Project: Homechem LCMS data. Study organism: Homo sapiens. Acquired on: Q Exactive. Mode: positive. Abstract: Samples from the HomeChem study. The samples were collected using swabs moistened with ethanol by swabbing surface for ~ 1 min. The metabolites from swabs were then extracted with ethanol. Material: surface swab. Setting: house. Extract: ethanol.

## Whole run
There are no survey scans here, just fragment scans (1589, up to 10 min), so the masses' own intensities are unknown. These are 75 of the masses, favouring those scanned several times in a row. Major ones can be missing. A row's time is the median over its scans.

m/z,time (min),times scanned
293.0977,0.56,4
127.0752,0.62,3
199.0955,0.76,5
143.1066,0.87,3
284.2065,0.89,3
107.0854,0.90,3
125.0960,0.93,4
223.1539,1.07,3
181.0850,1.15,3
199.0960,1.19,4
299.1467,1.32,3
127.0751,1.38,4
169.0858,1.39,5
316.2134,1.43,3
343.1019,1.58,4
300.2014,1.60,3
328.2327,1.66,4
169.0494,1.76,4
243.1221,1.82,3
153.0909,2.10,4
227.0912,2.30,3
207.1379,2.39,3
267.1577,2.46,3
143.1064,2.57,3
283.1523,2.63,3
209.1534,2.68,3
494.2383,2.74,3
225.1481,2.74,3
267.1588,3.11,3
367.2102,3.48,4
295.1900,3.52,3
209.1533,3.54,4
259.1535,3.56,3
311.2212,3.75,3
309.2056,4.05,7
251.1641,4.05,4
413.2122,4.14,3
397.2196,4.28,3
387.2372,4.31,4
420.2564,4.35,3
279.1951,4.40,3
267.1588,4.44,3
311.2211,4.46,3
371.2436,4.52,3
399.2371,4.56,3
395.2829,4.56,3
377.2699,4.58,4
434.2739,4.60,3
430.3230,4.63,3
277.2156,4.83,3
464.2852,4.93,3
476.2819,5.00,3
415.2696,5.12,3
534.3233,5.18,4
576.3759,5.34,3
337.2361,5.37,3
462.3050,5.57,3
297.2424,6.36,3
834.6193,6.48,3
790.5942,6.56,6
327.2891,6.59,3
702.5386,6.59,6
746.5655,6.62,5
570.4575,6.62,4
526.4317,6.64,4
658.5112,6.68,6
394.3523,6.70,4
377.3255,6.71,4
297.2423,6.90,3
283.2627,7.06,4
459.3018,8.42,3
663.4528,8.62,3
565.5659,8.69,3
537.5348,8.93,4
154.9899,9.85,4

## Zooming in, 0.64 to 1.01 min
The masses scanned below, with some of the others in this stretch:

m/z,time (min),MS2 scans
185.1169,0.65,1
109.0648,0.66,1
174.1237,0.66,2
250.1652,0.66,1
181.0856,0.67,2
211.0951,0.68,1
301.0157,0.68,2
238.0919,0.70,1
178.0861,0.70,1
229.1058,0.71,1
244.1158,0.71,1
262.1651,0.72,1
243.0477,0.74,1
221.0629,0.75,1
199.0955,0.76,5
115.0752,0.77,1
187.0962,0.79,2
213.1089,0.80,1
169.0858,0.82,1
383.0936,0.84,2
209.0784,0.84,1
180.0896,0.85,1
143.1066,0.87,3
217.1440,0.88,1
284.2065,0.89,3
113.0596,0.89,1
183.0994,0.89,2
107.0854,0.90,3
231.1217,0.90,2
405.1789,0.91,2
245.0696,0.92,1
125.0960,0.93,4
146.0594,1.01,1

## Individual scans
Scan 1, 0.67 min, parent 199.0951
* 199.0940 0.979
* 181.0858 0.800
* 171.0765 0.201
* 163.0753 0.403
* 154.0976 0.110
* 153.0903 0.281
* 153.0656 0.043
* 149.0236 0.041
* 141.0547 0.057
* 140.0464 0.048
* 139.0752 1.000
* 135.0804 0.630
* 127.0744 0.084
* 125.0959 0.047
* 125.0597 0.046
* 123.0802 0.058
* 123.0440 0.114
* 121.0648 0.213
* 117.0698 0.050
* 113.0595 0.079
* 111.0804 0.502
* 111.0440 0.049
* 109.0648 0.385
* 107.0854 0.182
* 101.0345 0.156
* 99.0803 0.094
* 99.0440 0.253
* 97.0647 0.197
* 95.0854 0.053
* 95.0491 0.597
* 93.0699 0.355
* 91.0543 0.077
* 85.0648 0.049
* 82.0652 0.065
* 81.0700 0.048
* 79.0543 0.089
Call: Mass differences fit CH2O2 to 153.0903, C2H4O2 to 139.0752. By mass alone: 171.0765 C7H11N2O3+, 141.0547 C7H9O3+, 123.0440 C7H7O2+, 121.0648 C8H9O+, 113.0595 C6H9O2+, 111.0804 C7H11O+, 109.0648 C7H9O+, 107.0854 C8H11+, 99.0803 C6H11O+, 99.0440 C5H7O2+, 97.0647 C6H9O+, 95.0854 C7H11+, 95.0491 C6H7O+, 93.0699 C7H9+, 91.0543 C7H7+, 82.0652 C5H8N+, 79.0543 C6H7+. Formula: undetermined. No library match.

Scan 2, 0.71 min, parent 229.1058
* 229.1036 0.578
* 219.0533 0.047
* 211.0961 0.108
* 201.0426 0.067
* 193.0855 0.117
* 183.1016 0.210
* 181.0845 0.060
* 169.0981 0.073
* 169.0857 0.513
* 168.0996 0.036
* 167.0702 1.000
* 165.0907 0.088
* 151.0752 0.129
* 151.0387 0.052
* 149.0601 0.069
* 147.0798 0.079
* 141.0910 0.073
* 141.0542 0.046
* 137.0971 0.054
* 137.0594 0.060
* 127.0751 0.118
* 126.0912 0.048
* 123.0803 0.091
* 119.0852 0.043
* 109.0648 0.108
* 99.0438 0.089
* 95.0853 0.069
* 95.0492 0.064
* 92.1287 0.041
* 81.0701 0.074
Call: Mass differences fit H2O to 211.0961, 2 H2O to 193.0855, CH2O2 to 183.1016, C2H4O2 to 169.0857. Ranked ion formulas (unconfirmed): C11H17O5+, score 0.87. Top candidate: [M+H]+ of C11H16O5. If C11H17O5+: assigned ions: 211.0961 C11H15O4+, 193.0855 C11H13O3+, 183.1016 C10H15O3+, 169.0857 C9H13O3+, 167.0702 C9H11O3+, 165.0907 C10H13O2+, 151.0752 C9H11O2+, 151.0387 C8H7O3+, 149.0601 C9H9O2+, 147.0798 C10H11O+, 141.0910 C8H13O2+, 141.0542 C7H9O3+, 137.0594 C8H9O2+, 127.0751 C7H11O2+, 119.0852 C9H11+, 109.0648 C7H9O+, 99.0438 C5H7O2+, 95.0853 C7H11+, 95.0492 C6H7O+, 81.0701 C6H9+. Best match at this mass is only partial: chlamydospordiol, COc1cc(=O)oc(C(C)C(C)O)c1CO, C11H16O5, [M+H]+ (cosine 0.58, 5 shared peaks). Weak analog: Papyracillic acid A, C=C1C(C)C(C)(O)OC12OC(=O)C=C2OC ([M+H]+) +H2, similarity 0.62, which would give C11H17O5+.

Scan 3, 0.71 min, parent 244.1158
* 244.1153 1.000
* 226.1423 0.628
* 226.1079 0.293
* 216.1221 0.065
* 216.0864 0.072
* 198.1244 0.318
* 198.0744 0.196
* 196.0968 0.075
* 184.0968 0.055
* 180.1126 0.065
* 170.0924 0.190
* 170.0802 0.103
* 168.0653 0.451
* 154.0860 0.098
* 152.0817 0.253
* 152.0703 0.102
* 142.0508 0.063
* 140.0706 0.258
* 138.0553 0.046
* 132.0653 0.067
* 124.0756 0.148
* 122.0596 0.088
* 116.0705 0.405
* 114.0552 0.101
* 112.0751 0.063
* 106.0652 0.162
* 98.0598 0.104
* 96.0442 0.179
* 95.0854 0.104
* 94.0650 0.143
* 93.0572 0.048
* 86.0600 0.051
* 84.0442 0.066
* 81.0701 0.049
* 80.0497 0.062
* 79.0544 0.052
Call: Mass differences fit CO to 216.1221, C2H6O to 198.0744. By mass alone: 168.0653 C8H10NO3+, 154.0860 C8H12NO2+, 152.0817 C7H10N3O+, 152.0703 C8H10NO2+, 132.0653 C5H10NO3+, 124.0756 C7H10NO+, 116.0705 C5H10NO2+, 106.0652 C7H8N+, 98.0598 C5H8NO+, 96.0442 C5H6NO+, 94.0650 C6H8N+, 86.0600 C4H8NO+, 84.0442 C4H6NO+, 81.0701 C6H9+, 80.0497 C5H6N+, 79.0544 C6H7+. Formula: undetermined. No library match.

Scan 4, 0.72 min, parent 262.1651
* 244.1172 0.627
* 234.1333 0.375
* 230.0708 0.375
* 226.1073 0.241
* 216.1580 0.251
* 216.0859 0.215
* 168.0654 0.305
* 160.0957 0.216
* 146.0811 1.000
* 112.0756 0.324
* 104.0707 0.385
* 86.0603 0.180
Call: Ion formula probably C12H24NO5+.
Peaks:
- 86.0603: C4H8NO+
- 104.0707: C4H10NO2+
- 112.0756: C6H10NO+
- 146.0811: C6H12NO3+
- 160.0957: C7H14NO3+
- 234.1333: C10H20NO5+ loss of C2H4

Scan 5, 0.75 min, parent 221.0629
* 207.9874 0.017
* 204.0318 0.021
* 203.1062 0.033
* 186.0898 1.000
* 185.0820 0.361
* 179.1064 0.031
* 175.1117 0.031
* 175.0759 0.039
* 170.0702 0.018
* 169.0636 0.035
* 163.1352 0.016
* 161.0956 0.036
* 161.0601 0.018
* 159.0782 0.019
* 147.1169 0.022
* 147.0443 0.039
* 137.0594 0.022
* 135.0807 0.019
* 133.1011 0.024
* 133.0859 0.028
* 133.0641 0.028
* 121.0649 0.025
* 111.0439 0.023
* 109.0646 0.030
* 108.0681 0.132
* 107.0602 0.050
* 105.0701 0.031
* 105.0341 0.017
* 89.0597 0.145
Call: By mass alone: 89.0597 C4H9O2+. Formula: undetermined. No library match.

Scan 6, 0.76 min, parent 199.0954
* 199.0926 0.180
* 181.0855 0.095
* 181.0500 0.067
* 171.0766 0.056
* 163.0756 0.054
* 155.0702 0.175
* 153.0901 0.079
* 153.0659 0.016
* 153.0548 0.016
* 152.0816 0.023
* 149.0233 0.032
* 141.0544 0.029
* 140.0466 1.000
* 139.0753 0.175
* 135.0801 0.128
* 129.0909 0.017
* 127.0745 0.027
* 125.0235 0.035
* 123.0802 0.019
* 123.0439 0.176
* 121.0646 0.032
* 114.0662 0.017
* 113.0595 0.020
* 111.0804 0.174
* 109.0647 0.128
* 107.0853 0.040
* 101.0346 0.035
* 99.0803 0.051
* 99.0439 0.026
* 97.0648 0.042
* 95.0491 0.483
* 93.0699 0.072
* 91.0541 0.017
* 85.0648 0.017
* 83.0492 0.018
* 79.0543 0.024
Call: Ion C10H15O4+, likely [M+H]+ of C10H14O4; structure open. This scan alone may not settle the call.
Peaks:
- 93.0699: C7H9+
- 95.0491: C6H7O+
- 97.0648: C6H9O+
- 99.0803: C6H11O+
- 107.0853: C8H11+ loss of C2H4O4
- 109.0647: C7H9O+ loss of C3H6O3
- 111.0804: C7H11O+ loss of C3H4O3
- 123.0439: C7H7O2+ loss of C3H8O2
- 139.0753: C8H11O2+ loss of C2H4O2
- 140.0466: C7H8O3+•
- 153.0901: C9H13O2+ loss of CH2O2
- 155.0702: C8H11O3+ loss of C2H4O
- 163.0756: C10H11O2+ loss of 2 H2O
- 181.0855: C10H13O3+ loss of H2O

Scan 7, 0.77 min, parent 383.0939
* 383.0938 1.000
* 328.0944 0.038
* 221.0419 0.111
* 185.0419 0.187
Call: Ion C15H20NaO10+, likely [M+Na]+ of C15H20O10; structure open.
Peaks:
- 185.0419: C6H10NaO5+
- 221.0419: C9H10NaO5+
- 383.0938: C15H20NaO10+ (precursor)
Ranked candidates for C15H20O10 [M+Na]+:
- Benzoic acid + 1O, 2MeO, O-Hex, COc1cc(C(=O)OC2OC(CO)C(O)C(O)C2O)cc(OC)c1O (0.11)
- Glucosyringic acid, COc1cc(C(=O)O)cc(OC)c1OC1OC(CO)C(O)C(O)C1O (0.10)
- COc1cc(C(=O)OC2OC(CO)C(O)C(O)C2O)cc(O)c1OC (0.09)
- CCOC(=O)c1cc(O)c(O)c(OC2OC(CO)C(O)C(O)C2O)c1 (in silico) (0.04)
- other (0.66)

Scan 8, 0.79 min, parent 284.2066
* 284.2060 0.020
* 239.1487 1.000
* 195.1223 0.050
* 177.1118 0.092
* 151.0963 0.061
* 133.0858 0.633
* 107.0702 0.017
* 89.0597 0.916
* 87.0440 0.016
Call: Tentatively 3,6,9,12,15-Pentaoxaheptadecan-1-ol, CCOCCOCCOCCOCCOCCO (C12H26O6, [M+NH4]+). Likely class: Organooxygen compounds.
Peaks:
- 89.0597: C4H9O2+
- 133.0858: C6H13O3+
- 151.0963: C6H15O4+
- 195.1223: C8H19O5+ loss of C4H11NO
- 239.1487: C10H23O6+ loss of C2H7N
- 284.2060: C12H30NO6+ (precursor)
Ranked candidates for C12H26O6 [M+NH4]+:
- 3,6,9,12,15-Pentaoxaheptadecan-1-ol, CCOCCOCCOCCOCCOCCO (0.55)
- other (0.45)

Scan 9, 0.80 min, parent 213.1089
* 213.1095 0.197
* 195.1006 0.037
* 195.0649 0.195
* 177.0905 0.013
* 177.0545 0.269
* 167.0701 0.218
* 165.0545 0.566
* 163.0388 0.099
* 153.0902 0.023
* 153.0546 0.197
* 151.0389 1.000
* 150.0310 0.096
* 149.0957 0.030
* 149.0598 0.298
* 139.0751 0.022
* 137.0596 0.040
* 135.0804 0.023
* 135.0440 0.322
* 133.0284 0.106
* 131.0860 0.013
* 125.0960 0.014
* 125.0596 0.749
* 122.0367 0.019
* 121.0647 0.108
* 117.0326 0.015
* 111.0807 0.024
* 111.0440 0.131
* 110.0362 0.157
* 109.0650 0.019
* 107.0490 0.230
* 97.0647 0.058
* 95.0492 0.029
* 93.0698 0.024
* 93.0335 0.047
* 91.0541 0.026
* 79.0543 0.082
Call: Ion formula probably C9H18NaO4+. The call may need more than this one scan. Much of the strong signal is not assigned to this ion.

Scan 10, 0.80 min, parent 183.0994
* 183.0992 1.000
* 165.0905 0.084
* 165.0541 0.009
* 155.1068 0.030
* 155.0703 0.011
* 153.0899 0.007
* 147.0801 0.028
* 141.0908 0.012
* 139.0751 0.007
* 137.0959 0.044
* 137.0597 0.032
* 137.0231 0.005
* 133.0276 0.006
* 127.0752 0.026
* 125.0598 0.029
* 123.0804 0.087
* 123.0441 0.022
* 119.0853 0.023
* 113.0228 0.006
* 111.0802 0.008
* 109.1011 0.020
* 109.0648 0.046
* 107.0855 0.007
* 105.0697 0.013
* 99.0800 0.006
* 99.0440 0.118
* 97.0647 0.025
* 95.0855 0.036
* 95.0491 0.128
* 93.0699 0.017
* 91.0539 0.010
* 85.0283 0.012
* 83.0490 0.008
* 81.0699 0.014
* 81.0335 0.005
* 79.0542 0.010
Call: By mass alone: 141.0908 C8H13O2+, 137.0959 C9H13O+, 127.0752 C7H11O2+, 125.0598 C7H9O2+, 123.0441 C7H7O2+, 119.0853 C9H11+, 111.0802 C7H11O+, 109.0648 C7H9O+, 91.0539 C7H7+. Formula: undetermined. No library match.

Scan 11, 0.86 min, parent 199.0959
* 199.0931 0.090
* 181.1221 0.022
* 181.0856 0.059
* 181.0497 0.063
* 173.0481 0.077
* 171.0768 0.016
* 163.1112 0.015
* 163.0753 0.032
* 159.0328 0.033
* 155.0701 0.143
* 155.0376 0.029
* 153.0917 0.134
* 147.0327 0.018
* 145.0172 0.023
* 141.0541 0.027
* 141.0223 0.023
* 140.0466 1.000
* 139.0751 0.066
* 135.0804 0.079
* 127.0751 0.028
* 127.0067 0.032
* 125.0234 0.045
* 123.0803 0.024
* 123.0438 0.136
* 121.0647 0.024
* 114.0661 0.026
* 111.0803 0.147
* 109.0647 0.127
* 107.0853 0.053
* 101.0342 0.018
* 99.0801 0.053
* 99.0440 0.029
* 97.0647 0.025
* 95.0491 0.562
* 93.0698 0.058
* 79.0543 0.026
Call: Ion C10H15O4+, likely [M+H]+ of C10H14O4; structure open. This scan alone may not settle the call.
Peaks:
- 93.0698: C7H9+
- 95.0491: C6H7O+
- 99.0801: C6H11O+
- 107.0853: C8H11+ loss of C2H4O4
- 109.0647: C7H9O+ loss of C3H6O3
- 111.0803: C7H11O+ loss of C3H4O3
- 123.0438: C7H7O2+ loss of C3H8O2
- 125.0234: C6H5O3+ loss of C4H10O
- 139.0751: C8H11O2+ loss of C2H4O2
- 140.0466: C7H8O3+•
- 153.0917: C9H13O2+ loss of CH2O2
- 155.0701: C8H11O3+ loss of C2H4O
- 181.0856: C10H13O3+ loss of H2O

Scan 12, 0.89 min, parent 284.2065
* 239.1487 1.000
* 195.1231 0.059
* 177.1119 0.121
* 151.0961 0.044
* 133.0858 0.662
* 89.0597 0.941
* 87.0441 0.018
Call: Tentatively 3,6,9,12,15-Pentaoxaheptadecan-1-ol, CCOCCOCCOCCOCCOCCO (C12H26O6, [M+NH4]+). Likely class: Organooxygen compounds.
Peaks:
- 89.0597: C4H9O2+
- 133.0858: C6H13O3+
- 151.0961: C6H15O4+
- 195.1231: C8H19O5+ loss of C4H11NO
- 239.1487: C10H23O6+ loss of C2H7N
Ranked candidates for C12H26O6 [M+NH4]+:
- 3,6,9,12,15-Pentaoxaheptadecan-1-ol, CCOCCOCCOCCOCCOCCO (0.55)
- other (0.45)

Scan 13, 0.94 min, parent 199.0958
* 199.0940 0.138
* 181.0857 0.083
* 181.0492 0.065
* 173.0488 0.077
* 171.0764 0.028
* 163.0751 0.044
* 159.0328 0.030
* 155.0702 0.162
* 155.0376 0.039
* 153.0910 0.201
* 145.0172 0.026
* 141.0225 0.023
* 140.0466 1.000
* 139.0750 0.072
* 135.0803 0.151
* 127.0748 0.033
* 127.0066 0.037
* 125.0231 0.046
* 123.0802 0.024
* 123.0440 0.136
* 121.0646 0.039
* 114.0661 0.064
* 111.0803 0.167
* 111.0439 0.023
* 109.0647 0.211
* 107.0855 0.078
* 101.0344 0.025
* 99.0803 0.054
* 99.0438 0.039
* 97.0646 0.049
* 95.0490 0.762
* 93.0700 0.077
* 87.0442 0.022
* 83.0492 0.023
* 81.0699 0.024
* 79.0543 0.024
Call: Ion C10H15O4+, likely [M+H]+ of C10H14O4; structure open. This scan alone may not settle the call.
Peaks:
- 93.0700: C7H9+
- 95.0490: C6H7O+
- 97.0646: C6H9O+
- 99.0803: C6H11O+
- 107.0855: C8H11+ loss of C2H4O4
- 109.0647: C7H9O+ loss of C3H6O3
- 111.0803: C7H11O+ loss of C3H4O3
- 123.0440: C7H7O2+ loss of C3H8O2
- 125.0231: C6H5O3+ loss of C4H10O
- 139.0750: C8H11O2+ loss of C2H4O2
- 140.0466: C7H8O3+•
- 153.0910: C9H13O2+ loss of CH2O2
- 155.0702: C8H11O3+ loss of C2H4O
- 163.0751: C10H11O2+ loss of 2 H2O
- 181.0857: C10H13O3+ loss of H2O
- 199.0940: C10H15O4+ (precursor)

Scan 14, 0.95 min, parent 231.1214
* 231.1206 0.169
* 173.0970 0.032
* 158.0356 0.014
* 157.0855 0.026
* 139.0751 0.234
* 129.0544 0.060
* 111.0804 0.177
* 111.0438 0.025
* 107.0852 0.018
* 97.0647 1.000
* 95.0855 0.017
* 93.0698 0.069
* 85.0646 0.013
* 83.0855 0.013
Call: Ion formula probably C11H19O5+. This ion alone may not settle the call.
Peaks:
- 93.0698: C7H9+
- 97.0647: C6H9O+
- 111.0804: C7H11O+
- 129.0544: C6H9O3+
- 139.0751: C8H11O2+ loss of C3H8O3
- 231.1206: C11H19O5+ (precursor)

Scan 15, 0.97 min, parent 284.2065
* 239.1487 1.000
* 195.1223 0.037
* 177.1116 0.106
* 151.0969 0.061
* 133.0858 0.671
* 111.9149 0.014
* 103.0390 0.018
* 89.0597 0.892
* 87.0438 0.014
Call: Tentatively 3,6,9,12,15-Pentaoxaheptadecan-1-ol, CCOCCOCCOCCOCCOCCO (C12H26O6, [M+NH4]+). Likely class: Organooxygen compounds.
Peaks:
- 89.0597: C4H9O2+
- 133.0858: C6H13O3+
- 151.0969: C6H15O4+
- 239.1487: C10H23O6+ loss of C2H7N
Ranked candidates for C12H26O6 [M+NH4]+:
- 3,6,9,12,15-Pentaoxaheptadecan-1-ol, CCOCCOCCOCCOCCOCCO (0.55)
- other (0.45)

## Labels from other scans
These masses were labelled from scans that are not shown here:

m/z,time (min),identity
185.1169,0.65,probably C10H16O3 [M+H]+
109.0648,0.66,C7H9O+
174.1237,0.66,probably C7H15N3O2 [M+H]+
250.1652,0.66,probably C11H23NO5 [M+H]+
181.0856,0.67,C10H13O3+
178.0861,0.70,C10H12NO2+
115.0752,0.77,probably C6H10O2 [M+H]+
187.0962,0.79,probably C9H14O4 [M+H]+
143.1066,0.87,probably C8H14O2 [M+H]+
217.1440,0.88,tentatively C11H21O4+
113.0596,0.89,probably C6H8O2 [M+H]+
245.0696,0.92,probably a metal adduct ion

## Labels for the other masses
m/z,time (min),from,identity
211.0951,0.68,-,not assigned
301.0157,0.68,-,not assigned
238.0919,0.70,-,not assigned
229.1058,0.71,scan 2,not assigned
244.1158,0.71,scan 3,not assigned
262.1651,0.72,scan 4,tentatively C12H24NO5+
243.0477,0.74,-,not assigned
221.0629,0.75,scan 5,not assigned
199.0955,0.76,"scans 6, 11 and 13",probably C10H14O4 [M+H]+
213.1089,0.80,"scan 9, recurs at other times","tentatively C9H18NaO4+ (the spectrum may be mixed) (perhaps background, or a peak's tail)"
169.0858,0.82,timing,probably [M+H-H2O]+ of the molecule that gives 187.0962 (C9H14O4)
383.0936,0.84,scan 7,probably C15H20O10 [M+Na]+
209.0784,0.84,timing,probably [M+Na]+ of the molecule that gives 187.0962 (C9H14O4)
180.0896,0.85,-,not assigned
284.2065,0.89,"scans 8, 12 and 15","tentatively 3,6,9,12,15-Pentaoxaheptadecan-1-ol, C12H26O6 [M+NH4]+, usually a lab contaminant"
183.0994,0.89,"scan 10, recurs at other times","not assigned (perhaps background, or a peak's tail)"
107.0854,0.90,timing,probably [M+H-2H2O]+ of the molecule that gives 143.1066 (C8H14O2)
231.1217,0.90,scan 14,tentatively C11H19O5+
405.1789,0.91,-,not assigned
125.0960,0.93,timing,probably [M+H-H2O]+ of the molecule that gives 143.1066 (C8H14O2)
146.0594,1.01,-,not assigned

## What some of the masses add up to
- At 0.79 min, 3 masses probably come from one molecule, C9H14O4: 187.0962 [M+H]+, 209.0784 [M+Na]+ and 169.0858 [M+H-H2O]+.
- At 0.87 min, 3 masses probably come from one molecule, C8H14O2: 143.1066 [M+H]+, 125.0960 [M+H-H2O]+ and 107.0854 [M+H-2H2O]+.